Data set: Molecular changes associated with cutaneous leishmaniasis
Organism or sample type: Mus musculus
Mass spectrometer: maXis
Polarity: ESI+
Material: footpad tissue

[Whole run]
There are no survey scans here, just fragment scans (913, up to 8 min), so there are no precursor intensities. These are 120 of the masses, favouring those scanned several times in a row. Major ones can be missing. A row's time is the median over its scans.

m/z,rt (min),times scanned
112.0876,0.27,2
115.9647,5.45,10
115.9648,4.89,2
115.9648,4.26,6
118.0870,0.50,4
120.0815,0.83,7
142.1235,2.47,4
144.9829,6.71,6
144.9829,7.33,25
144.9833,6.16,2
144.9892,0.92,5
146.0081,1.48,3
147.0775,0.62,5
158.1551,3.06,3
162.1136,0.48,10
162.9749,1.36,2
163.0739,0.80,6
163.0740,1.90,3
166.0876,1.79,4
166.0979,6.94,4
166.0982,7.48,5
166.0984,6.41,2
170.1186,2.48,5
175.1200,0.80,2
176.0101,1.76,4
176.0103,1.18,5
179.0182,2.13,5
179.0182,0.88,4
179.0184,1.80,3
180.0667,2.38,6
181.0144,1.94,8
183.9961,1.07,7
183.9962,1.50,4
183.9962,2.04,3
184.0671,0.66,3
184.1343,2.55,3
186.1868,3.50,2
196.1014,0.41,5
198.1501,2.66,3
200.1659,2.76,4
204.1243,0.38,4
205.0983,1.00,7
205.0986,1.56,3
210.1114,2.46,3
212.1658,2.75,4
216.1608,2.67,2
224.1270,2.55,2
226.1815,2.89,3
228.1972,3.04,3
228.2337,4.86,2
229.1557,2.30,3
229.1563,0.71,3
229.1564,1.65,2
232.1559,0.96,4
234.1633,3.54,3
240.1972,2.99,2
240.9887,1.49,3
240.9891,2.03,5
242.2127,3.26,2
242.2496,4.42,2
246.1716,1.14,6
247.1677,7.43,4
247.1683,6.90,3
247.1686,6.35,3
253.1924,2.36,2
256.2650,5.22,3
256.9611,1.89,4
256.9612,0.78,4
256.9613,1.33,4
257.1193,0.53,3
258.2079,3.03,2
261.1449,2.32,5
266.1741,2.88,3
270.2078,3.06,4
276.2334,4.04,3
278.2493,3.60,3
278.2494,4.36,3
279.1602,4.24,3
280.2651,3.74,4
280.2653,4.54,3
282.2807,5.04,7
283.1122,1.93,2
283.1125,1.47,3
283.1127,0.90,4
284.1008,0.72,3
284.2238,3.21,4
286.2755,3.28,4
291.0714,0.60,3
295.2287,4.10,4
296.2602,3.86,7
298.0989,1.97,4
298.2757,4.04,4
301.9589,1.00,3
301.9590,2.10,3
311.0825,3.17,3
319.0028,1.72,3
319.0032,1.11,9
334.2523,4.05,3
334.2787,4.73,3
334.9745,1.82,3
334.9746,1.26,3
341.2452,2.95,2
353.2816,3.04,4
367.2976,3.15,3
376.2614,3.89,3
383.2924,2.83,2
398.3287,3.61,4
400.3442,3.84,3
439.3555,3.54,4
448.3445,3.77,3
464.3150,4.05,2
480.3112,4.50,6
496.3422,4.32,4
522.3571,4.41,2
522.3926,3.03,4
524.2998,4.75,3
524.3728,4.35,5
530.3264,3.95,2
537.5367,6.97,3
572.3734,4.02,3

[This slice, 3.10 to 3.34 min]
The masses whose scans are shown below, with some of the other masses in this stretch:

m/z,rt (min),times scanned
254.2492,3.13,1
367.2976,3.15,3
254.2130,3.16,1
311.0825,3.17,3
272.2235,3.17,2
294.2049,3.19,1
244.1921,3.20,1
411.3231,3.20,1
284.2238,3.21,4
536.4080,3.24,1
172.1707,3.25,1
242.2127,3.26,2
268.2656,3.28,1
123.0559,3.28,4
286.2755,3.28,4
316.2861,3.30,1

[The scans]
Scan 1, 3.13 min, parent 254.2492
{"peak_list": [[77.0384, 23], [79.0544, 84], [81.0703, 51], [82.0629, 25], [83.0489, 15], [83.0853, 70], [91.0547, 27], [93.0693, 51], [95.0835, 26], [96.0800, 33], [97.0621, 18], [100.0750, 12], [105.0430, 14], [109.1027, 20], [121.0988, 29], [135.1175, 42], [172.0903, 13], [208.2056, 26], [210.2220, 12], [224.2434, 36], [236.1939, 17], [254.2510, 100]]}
The ion is C16H32NO+. (p = 0.96).
Peak assignments: 254.2510 = C16H32NO+ precursor; 210.2220 = C14H28N+; 208.2056 = C14H26N+; 135.1175 = C10H15+; 109.1027 = C8H13+; 100.0750 = C5H10NO+; 96.0800 = C6H10N+; 93.0693 = C7H9+; 91.0547 = C7H7+; 83.0853 = C6H11+; 83.0489 = C5H7O+; 81.0703 = C6H9+; 79.0544 = C6H7+; 77.0384 = C6H5+

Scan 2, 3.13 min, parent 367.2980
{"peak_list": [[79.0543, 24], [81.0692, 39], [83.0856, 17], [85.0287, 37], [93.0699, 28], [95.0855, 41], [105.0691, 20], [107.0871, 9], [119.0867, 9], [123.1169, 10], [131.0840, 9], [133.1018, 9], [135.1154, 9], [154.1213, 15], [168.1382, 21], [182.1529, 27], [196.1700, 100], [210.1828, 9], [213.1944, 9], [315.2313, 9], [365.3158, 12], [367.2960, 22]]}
Formula only (level 4): C21H38N2O3, [M+H]+.
Peak assignments: 367.2960 = C21H39N2O3+ precursor; 213.1944 = C12H25N2O+; 196.1700 = C12H22NO+; 182.1529 = C11H20NO+; 168.1382 = C10H18NO+; 154.1213 = C9H16NO+; 135.1154 = C10H15+; 133.1018 = C10H13+; 123.1169 = C9H15+; 119.0867 = C9H11+; 107.0871 = C8H11+; 105.0691 = C8H9+; 95.0855 = C7H11+; 93.0699 = C7H9+; 85.0287 = C4H5O2+; 83.0856 = C6H11+; 81.0692 = C6H9+; 79.0543 = C6H7+

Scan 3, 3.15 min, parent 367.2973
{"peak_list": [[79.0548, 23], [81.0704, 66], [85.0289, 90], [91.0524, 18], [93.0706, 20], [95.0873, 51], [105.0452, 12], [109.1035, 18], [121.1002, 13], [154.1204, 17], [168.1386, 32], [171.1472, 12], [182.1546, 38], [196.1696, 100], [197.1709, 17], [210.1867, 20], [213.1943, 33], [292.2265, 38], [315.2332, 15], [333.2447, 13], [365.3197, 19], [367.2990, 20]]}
Low-mass fragments fit 95.0873 C7H11+, 93.0706 C7H9+, 85.0289 C4H5O2+, 81.0704 C6H9+, 79.0548 C6H7+. Candidate ion formulas, none certain: C21H39N2O3+, score 0.48. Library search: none.

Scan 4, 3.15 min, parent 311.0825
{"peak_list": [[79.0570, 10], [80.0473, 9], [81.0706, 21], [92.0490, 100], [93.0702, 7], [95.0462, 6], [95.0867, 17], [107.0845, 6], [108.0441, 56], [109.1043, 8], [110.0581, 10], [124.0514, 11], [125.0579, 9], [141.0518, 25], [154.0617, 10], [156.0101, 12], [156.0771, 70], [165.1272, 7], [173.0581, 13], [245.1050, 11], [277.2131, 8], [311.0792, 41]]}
Formula C12H14N4O4S, ion [M+H]+. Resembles Sulfadimethoxine (c1c(NS(=O)(=O)c2ccc(N)cc2)nc(OC)nc1OC) but not peak for peak; possibly an isomer.
Peak assignments: 311.0792 = C12H15N4O4S+ precursor; 245.1050 = C12H13N4O2+; 156.0771 = C6H10N3O2+; 154.0617 = C6H8N3O2+; 124.0514 = C5H6N3O+; 108.0441 = C6H6NO+; 92.0490 = C6H6N+

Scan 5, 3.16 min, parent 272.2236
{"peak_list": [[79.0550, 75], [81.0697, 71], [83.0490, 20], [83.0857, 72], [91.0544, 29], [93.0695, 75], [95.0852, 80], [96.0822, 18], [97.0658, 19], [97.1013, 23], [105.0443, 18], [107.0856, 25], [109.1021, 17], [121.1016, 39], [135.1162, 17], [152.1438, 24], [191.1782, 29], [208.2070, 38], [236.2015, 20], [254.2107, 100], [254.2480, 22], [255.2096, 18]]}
Ion C15H30NO3+, likely [M+H]+ of C15H29NO3; structure open. (p = 0.93).
Chance of each structure for C15H29NO3 [M+H]+: 15-amino-15-oxopentadecanoic acid, NC(=O)CCCCCCCCCCCCCC(=O)O (in silico) (16%); other (84%)
Peak assignments: 254.2107 = C15H28NO2+; 236.2015 = C15H26NO+; 208.2070 = C14H26N+; 191.1782 = C14H23+; 152.1438 = C10H18N+; 135.1162 = C10H15+; 121.1016 = C9H13+; 109.1021 = C8H13+; 107.0856 = C8H11+; 97.1013 = C7H13+; 97.0658 = C6H9O+; 96.0822 = C6H10N+; 95.0852 = C7H11+; 93.0695 = C7H9+; 91.0544 = C7H7+; 83.0857 = C6H11+; 83.0490 = C5H7O+; 81.0697 = C6H9+; 79.0550 = C6H7+

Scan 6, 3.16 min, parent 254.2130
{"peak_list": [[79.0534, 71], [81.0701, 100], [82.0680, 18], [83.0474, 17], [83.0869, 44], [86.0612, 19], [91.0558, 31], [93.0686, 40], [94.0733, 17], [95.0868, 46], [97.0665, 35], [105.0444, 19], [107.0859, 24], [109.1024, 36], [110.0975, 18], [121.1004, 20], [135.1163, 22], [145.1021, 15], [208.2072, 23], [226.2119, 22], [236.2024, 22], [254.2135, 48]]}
Elutes with scan 5, and together they fit one molecule, C15H29NO3, as [M+H]+ there and [M+H-H2O]+ here. That would make the ion C15H28NO2+.
Peak assignments: 254.2135 = C15H28NO2+ precursor; 236.2024 = C15H26NO+; 208.2072 = C14H26N+; 135.1163 = C10H15+; 121.1004 = C9H13+; 110.0975 = C7H12N+; 109.1024 = C8H13+; 107.0859 = C8H11+; 97.0665 = C6H9O+; 95.0868 = C7H11+; 93.0686 = C7H9+; 91.0558 = C7H7+; 86.0612 = C4H8NO+; 83.0869 = C6H11+; 81.0701 = C6H9+; 79.0534 = C6H7+

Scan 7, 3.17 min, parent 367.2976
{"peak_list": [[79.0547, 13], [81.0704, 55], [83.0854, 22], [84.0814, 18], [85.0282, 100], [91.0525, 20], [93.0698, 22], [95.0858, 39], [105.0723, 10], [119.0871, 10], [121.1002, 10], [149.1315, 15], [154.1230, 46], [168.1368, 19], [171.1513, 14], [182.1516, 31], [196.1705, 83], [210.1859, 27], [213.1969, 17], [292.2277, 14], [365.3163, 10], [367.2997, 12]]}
Formula C21H38N2O3 ([M+H]+), rings plus double bonds: 4. No structure assigned.
Peak assignments: 367.2997 = C21H39N2O3+ precursor; 292.2277 = C18H30NO2+; 213.1969 = C12H25N2O+; 210.1859 = C13H24NO+; 196.1705 = C12H22NO+; 171.1513 = C9H19N2O+; 154.1230 = C9H16NO+; 149.1315 = C11H17+; 121.1002 = C9H13+; 119.0871 = C9H11+; 95.0858 = C7H11+; 93.0698 = C7H9+; 85.0282 = C4H5O2+; 84.0814 = C5H10N+; 83.0854 = C6H11+; 81.0704 = C6H9+; 79.0547 = C6H7+

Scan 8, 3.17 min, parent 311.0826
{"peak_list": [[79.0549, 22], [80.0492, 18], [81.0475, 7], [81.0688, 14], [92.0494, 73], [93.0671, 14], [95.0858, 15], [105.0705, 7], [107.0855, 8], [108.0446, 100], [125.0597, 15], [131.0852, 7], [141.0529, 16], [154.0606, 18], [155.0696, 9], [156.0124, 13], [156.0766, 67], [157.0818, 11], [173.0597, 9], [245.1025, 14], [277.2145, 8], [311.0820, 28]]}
Level 3: C12H14N4O4S | [M+H]+ | Sulfadimethoxine or isomer | COc1cc(NS(=O)(=O)c2ccc(N)cc2)nc(OC)n1. (Benzenoids > Benzene and substituted derivatives).
Peak assignments: 311.0820 = C12H15N4O4S+ precursor; 245.1025 = C12H13N4O2+; 156.0766 = C6H10N3O2+; 156.0124 = C6H6NO2S+; 155.0696 = C8H11O3+; 154.0606 = C6H8N3O2+; 125.0597 = C7H9O2+; 108.0446 = C6H6NO+; 92.0494 = C6H6N+; 80.0492 = C5H6N+

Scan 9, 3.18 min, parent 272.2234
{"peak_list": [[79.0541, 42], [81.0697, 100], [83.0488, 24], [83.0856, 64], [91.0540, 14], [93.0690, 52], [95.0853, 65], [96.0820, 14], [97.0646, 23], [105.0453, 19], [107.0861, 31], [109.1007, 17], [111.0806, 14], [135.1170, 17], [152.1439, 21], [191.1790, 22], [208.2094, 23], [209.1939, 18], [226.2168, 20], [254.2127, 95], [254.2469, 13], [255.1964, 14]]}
Ion C15H30NO3+, likely [M+H]+ of C15H29NO3; structure open. (p = 0.95). Class: Fatty Acyls.
Chance of each structure for C15H29NO3 [M+H]+: 15-amino-15-oxopentadecanoic acid, NC(=O)CCCCCCCCCCCCCC(=O)O (in silico) (13%); other (87%)
Peak assignments: 255.1964 = C15H27O3+; 254.2127 = C15H28NO2+; 226.2168 = C14H28NO+; 191.1790 = C14H23+; 152.1439 = C10H18N+; 135.1170 = C10H15+; 111.0806 = C7H11O+; 109.1007 = C8H13+; 107.0861 = C8H11+; 97.0646 = C6H9O+; 96.0820 = C6H10N+; 95.0853 = C7H11+; 93.0690 = C7H9+; 91.0540 = C7H7+; 83.0856 = C6H11+; 83.0488 = C5H7O+; 81.0697 = C6H9+; 79.0541 = C6H7+

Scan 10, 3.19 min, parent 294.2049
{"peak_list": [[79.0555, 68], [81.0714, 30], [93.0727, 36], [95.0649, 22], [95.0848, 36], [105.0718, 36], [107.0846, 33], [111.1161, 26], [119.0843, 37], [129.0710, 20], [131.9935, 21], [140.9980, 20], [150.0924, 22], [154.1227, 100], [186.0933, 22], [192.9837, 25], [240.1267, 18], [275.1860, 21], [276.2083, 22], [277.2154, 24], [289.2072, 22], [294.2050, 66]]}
Appears at about the same time as scan 5, and together they fit one molecule, C15H29NO3, as [M+H]+ there and [M+Na]+ here. That would make the ion C15H29NNaO3+.

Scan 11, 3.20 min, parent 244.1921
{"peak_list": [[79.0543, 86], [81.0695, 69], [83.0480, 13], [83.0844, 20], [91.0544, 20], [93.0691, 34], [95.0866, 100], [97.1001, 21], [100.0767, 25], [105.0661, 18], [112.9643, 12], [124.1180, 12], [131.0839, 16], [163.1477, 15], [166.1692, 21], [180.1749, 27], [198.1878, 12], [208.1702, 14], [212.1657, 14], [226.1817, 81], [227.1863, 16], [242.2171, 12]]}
Ion C13H26NO3+, likely [M+H]+ of C13H25NO3; structure open. (p = 0.91).
Peak assignments: 226.1817 = C13H24NO2+; 212.1657 = C12H22NO2+; 208.1702 = C13H22NO+; 180.1749 = C12H22N+; 163.1477 = C12H19+; 100.0767 = C5H10NO+; 97.1001 = C7H13+; 95.0866 = C7H11+; 93.0691 = C7H9+; 91.0544 = C7H7+; 83.0844 = C6H11+; 83.0480 = C5H7O+; 81.0695 = C6H9+; 79.0543 = C6H7+

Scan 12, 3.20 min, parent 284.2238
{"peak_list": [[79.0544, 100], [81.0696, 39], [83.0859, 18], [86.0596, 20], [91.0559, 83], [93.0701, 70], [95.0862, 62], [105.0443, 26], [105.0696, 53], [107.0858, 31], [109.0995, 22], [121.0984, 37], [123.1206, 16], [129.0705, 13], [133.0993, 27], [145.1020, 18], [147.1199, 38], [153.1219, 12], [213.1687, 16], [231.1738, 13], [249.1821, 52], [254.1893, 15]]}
The ion is C16H30NO3+. (p = 0.95).
Peak assignments: 231.1738 = C16H23O+; 145.1020 = C11H13+; 129.0705 = C10H9+; 107.0858 = C8H11+; 105.0696 = C8H9+; 95.0862 = C7H11+; 93.0701 = C7H9+; 91.0559 = C7H7+; 86.0596 = C4H8NO+; 83.0859 = C6H11+; 81.0696 = C6H9+; 79.0544 = C6H7+

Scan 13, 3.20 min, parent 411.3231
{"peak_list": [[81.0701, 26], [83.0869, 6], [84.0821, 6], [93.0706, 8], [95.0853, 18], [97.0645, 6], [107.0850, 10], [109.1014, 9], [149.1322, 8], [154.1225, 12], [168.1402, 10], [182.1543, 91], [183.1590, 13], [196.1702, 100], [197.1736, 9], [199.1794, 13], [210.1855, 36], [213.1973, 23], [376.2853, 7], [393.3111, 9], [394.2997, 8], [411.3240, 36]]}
Best formula C23H42N2O4 as [M+H]+; not identified further.
Peak assignments: 411.3240 = C23H43N2O4+ precursor; 394.2997 = C23H40NO4+; 393.3111 = C23H41N2O3+; 376.2853 = C23H38NO3+; 213.1973 = C12H25N2O+; 210.1855 = C13H24NO+; 199.1794 = C11H23N2O+; 196.1702 = C12H22NO+; 182.1543 = C11H20NO+; 168.1402 = C10H18NO+; 154.1225 = C9H16NO+; 149.1322 = C11H17+; 109.1014 = C8H13+; 107.0850 = C8H11+; 97.0645 = C6H9O+; 95.0853 = C7H11+; 93.0706 = C7H9+; 84.0821 = C5H10N+; 83.0869 = C6H11+; 81.0701 = C6H9+

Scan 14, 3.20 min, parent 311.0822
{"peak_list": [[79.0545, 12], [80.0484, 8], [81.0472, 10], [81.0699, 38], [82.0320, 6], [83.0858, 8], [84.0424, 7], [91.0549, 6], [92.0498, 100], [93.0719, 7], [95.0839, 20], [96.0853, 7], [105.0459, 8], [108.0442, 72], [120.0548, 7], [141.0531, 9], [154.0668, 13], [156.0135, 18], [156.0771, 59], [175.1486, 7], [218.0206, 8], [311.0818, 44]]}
Likely Sulfadimethoxine, COc1cc(NS(=O)(=O)c2ccc(N)cc2)nc(OC)n1 (C12H14N4O4S, [M+H]+). (p = 0.81). Class: Benzene and substituted derivatives.
Chance of each structure for C12H14N4O4S [M+H]+: Sulfadimethoxine, COc1cc(NS(=O)(=O)c2ccc(N)cc2)nc(OC)n1 (81%); sulphamoprine, COc1cc(OC)nc(NS(=O)(=O)c2ccc(N)cc2)n1 (9%); other (10%)
Peak assignments: 311.0818 = C12H15N4O4S+ precursor; 156.0771 = C6H10N3O2+ from *Nc1cc(OC)nc(OC)n1; 154.0668 = C11H8N+; 120.0548 = C6H6N3+; 108.0442 = C6H6NO+; 105.0459 = C6H5N2+; 92.0498 = C6H6N+ from *c1ccc(N)cc1; 91.0549 = C7H7+; 83.0858 = C6H11+; 81.0699 = C6H9+; 80.0484 = C5H6N+; 79.0545 = C6H7+

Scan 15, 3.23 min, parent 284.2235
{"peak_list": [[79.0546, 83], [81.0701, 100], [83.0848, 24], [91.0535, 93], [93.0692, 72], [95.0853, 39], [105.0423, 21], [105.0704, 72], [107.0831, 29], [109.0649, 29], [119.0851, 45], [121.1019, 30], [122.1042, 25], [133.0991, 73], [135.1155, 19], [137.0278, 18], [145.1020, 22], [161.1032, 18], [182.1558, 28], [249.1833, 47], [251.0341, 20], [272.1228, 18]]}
Ion formula probably C16H30NO3+. (p = 0.52).
Peak assignments: 249.1833 = C16H25O2+; 182.1558 = C11H20NO+; 145.1020 = C11H13+; 135.1155 = C10H15+; 121.1019 = C9H13+; 119.0851 = C9H11+; 109.0649 = C7H9O+; 105.0704 = C8H9+; 95.0853 = C7H11+; 93.0692 = C7H9+; 91.0535 = C7H7+; 83.0848 = C6H11+; 81.0701 = C6H9+; 79.0546 = C6H7+

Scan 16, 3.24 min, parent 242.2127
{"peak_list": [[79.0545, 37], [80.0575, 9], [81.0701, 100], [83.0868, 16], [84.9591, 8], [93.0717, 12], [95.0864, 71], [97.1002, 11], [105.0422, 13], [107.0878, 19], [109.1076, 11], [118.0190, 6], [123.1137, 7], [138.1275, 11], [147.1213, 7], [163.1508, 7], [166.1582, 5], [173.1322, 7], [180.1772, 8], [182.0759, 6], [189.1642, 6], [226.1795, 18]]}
The ion is C14H28NO2+. (p = 1.00).
Peak assignments: 226.1795 = C13H24NO2+; 189.1642 = C14H21+; 166.1582 = C11H20N+; 138.1275 = C9H16N+; 97.1002 = C7H13+; 95.0864 = C7H11+; 83.0868 = C6H11+; 81.0701 = C6H9+; 79.0545 = C6H7+

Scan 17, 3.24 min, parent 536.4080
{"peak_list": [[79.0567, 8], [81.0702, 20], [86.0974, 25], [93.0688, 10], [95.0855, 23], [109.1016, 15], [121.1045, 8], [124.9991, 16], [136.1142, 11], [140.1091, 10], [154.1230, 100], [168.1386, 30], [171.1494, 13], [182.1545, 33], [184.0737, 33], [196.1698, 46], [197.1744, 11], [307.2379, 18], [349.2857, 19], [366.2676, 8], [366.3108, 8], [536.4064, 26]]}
Low-mass fragments fit 109.1016 C8H13+, 86.0974 C5H12N+, 81.0702 C6H9+. Candidate ion formulas, none certain: C30H54N3O5+, score 0.14. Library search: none.

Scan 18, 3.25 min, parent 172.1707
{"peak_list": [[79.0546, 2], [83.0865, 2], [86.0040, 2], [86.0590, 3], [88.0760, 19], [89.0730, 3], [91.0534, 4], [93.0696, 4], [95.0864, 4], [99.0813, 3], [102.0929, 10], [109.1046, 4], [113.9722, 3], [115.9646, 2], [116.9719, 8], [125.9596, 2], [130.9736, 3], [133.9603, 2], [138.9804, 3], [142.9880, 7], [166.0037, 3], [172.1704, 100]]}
Ion C10H22NO+, likely [M+H]+ of C10H21NO; structure open.

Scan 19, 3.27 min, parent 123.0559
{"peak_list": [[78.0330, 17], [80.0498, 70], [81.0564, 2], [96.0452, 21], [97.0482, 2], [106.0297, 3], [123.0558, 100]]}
[M+H]+ of C6H6N2O: Nicotinamide, NC(=O)c1cccnc1. (p = 0.91). Class: Pyridines and derivatives.
Chance of each structure for C6H6N2O [M+H]+: Nicotinamide, NC(=O)c1cccnc1 (91%); other (9%)
Peak assignments: 123.0558 = C6H7N2O+ precursor; 106.0297 = C6H4NO+; 96.0452 = C5H6NO+; 80.0498 = C5H6N+; 78.0330 = C5H4N+

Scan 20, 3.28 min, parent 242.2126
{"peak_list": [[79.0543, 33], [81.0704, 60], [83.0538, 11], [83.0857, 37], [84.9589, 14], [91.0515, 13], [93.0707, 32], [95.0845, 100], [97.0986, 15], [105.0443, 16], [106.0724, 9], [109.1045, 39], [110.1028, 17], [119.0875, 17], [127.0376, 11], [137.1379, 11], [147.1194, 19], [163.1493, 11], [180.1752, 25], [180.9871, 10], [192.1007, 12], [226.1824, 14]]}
Ion formula probably C14H28NO2+. (p = 0.87).
Peak assignments: 226.1824 = C13H24NO2+; 180.1752 = C12H22N+; 163.1493 = C12H19+; 95.0845 = C7H11+; 93.0707 = C7H9+; 83.0857 = C6H11+; 81.0704 = C6H9+; 79.0543 = C6H7+

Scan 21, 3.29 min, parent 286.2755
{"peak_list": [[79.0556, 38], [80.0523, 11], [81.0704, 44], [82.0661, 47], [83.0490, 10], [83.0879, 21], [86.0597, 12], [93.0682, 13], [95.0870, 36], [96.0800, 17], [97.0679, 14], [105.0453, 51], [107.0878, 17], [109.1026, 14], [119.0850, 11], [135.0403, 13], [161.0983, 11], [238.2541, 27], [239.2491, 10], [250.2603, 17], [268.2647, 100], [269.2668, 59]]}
Ion C17H36NO2+, likely [M+H]+ of C17H35NO2; structure open. (p = 0.78).
Peak assignments: 268.2647 = C17H34NO+; 238.2541 = C16H32N+; 119.0850 = C9H11+; 109.1026 = C8H13+; 96.0800 = C6H10N+; 95.0870 = C7H11+; 86.0597 = C4H8NO+; 83.0490 = C5H7O+; 82.0661 = C5H8N+; 81.0704 = C6H9+; 79.0556 = C6H7+

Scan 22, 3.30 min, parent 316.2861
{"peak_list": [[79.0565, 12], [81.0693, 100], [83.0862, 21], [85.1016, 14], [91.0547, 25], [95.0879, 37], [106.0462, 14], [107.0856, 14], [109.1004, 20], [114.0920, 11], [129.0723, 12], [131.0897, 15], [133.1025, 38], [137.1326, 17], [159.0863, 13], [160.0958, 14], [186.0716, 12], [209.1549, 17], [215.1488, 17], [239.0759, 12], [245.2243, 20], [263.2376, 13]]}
Ion formula probably C18H38NO3+. (p = 0.86).
Peak assignments: 263.2376 = C18H31O+; 245.2243 = C18H29+; 160.0958 = C7H14NO3+; 137.1326 = C10H17+; 133.1025 = C10H13+; 109.1004 = C8H13+; 107.0856 = C8H11+; 91.0547 = C7H7+; 85.1016 = C6H13+; 83.0862 = C6H11+; 81.0693 = C6H9+

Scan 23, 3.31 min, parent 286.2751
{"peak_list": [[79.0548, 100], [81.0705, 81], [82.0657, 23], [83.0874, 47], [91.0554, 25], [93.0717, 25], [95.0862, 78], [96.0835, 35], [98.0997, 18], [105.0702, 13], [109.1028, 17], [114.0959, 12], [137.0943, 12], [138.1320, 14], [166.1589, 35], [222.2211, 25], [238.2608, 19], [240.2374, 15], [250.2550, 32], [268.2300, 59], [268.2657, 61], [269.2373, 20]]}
The ion is C17H36NO2+. (p = 1.00).
Peak assignments: 268.2657 = C17H34NO+; 250.2550 = C17H32N+; 222.2211 = C15H28N+; 109.1028 = C8H13+; 105.0702 = C8H9+; 95.0862 = C7H11+; 93.0717 = C7H9+; 91.0554 = C7H7+; 82.0657 = C5H8N+; 81.0705 = C6H9+; 79.0548 = C6H7+

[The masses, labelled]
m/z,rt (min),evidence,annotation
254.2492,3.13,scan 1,C16H32NO+
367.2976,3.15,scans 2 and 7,probably C21H38N2O3 [M+H]+
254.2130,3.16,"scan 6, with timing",probably [M+H-H2O]+ of the molecule that gives 272.2235 (C15H29NO3)
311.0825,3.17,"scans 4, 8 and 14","likely Sulfadimethoxine, C12H14N4O4S [M+H]+, often an added standard"
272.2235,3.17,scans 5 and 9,probably C15H29NO3 [M+H]+
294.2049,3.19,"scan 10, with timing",probably [M+Na]+ of the molecule that gives 272.2235 (C15H29NO3)
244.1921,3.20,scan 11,probably C13H25NO3 [M+H]+
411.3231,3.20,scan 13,probably C23H42N2O4 [M+H]+
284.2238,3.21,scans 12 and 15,C16H30NO3+
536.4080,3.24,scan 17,not assigned
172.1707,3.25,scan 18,probably C10H21NO [M+H]+
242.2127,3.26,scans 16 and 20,C14H28NO2+
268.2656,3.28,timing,probably [M+H-H2O]+ of the molecule that gives 286.2755 (C17H35NO2)
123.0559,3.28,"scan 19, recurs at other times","Nicotinamide, C6H6N2O [M+H]+ (perhaps background, or a peak's tail)"
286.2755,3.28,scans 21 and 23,probably C17H35NO2 [M+H]+
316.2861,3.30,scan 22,tentatively C18H38NO3+

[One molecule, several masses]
- At 3.17 min, 3 masses probably come from one molecule, C15H29NO3: 272.2235 [M+H]+, 294.2049 [M+Na]+ and 254.2130 [M+H-H2O]+.
- At 3.28 min, 2 masses probably come from one molecule, C17H35NO2: 286.2755 [M+H]+ and 268.2656 [M+H-H2O]+.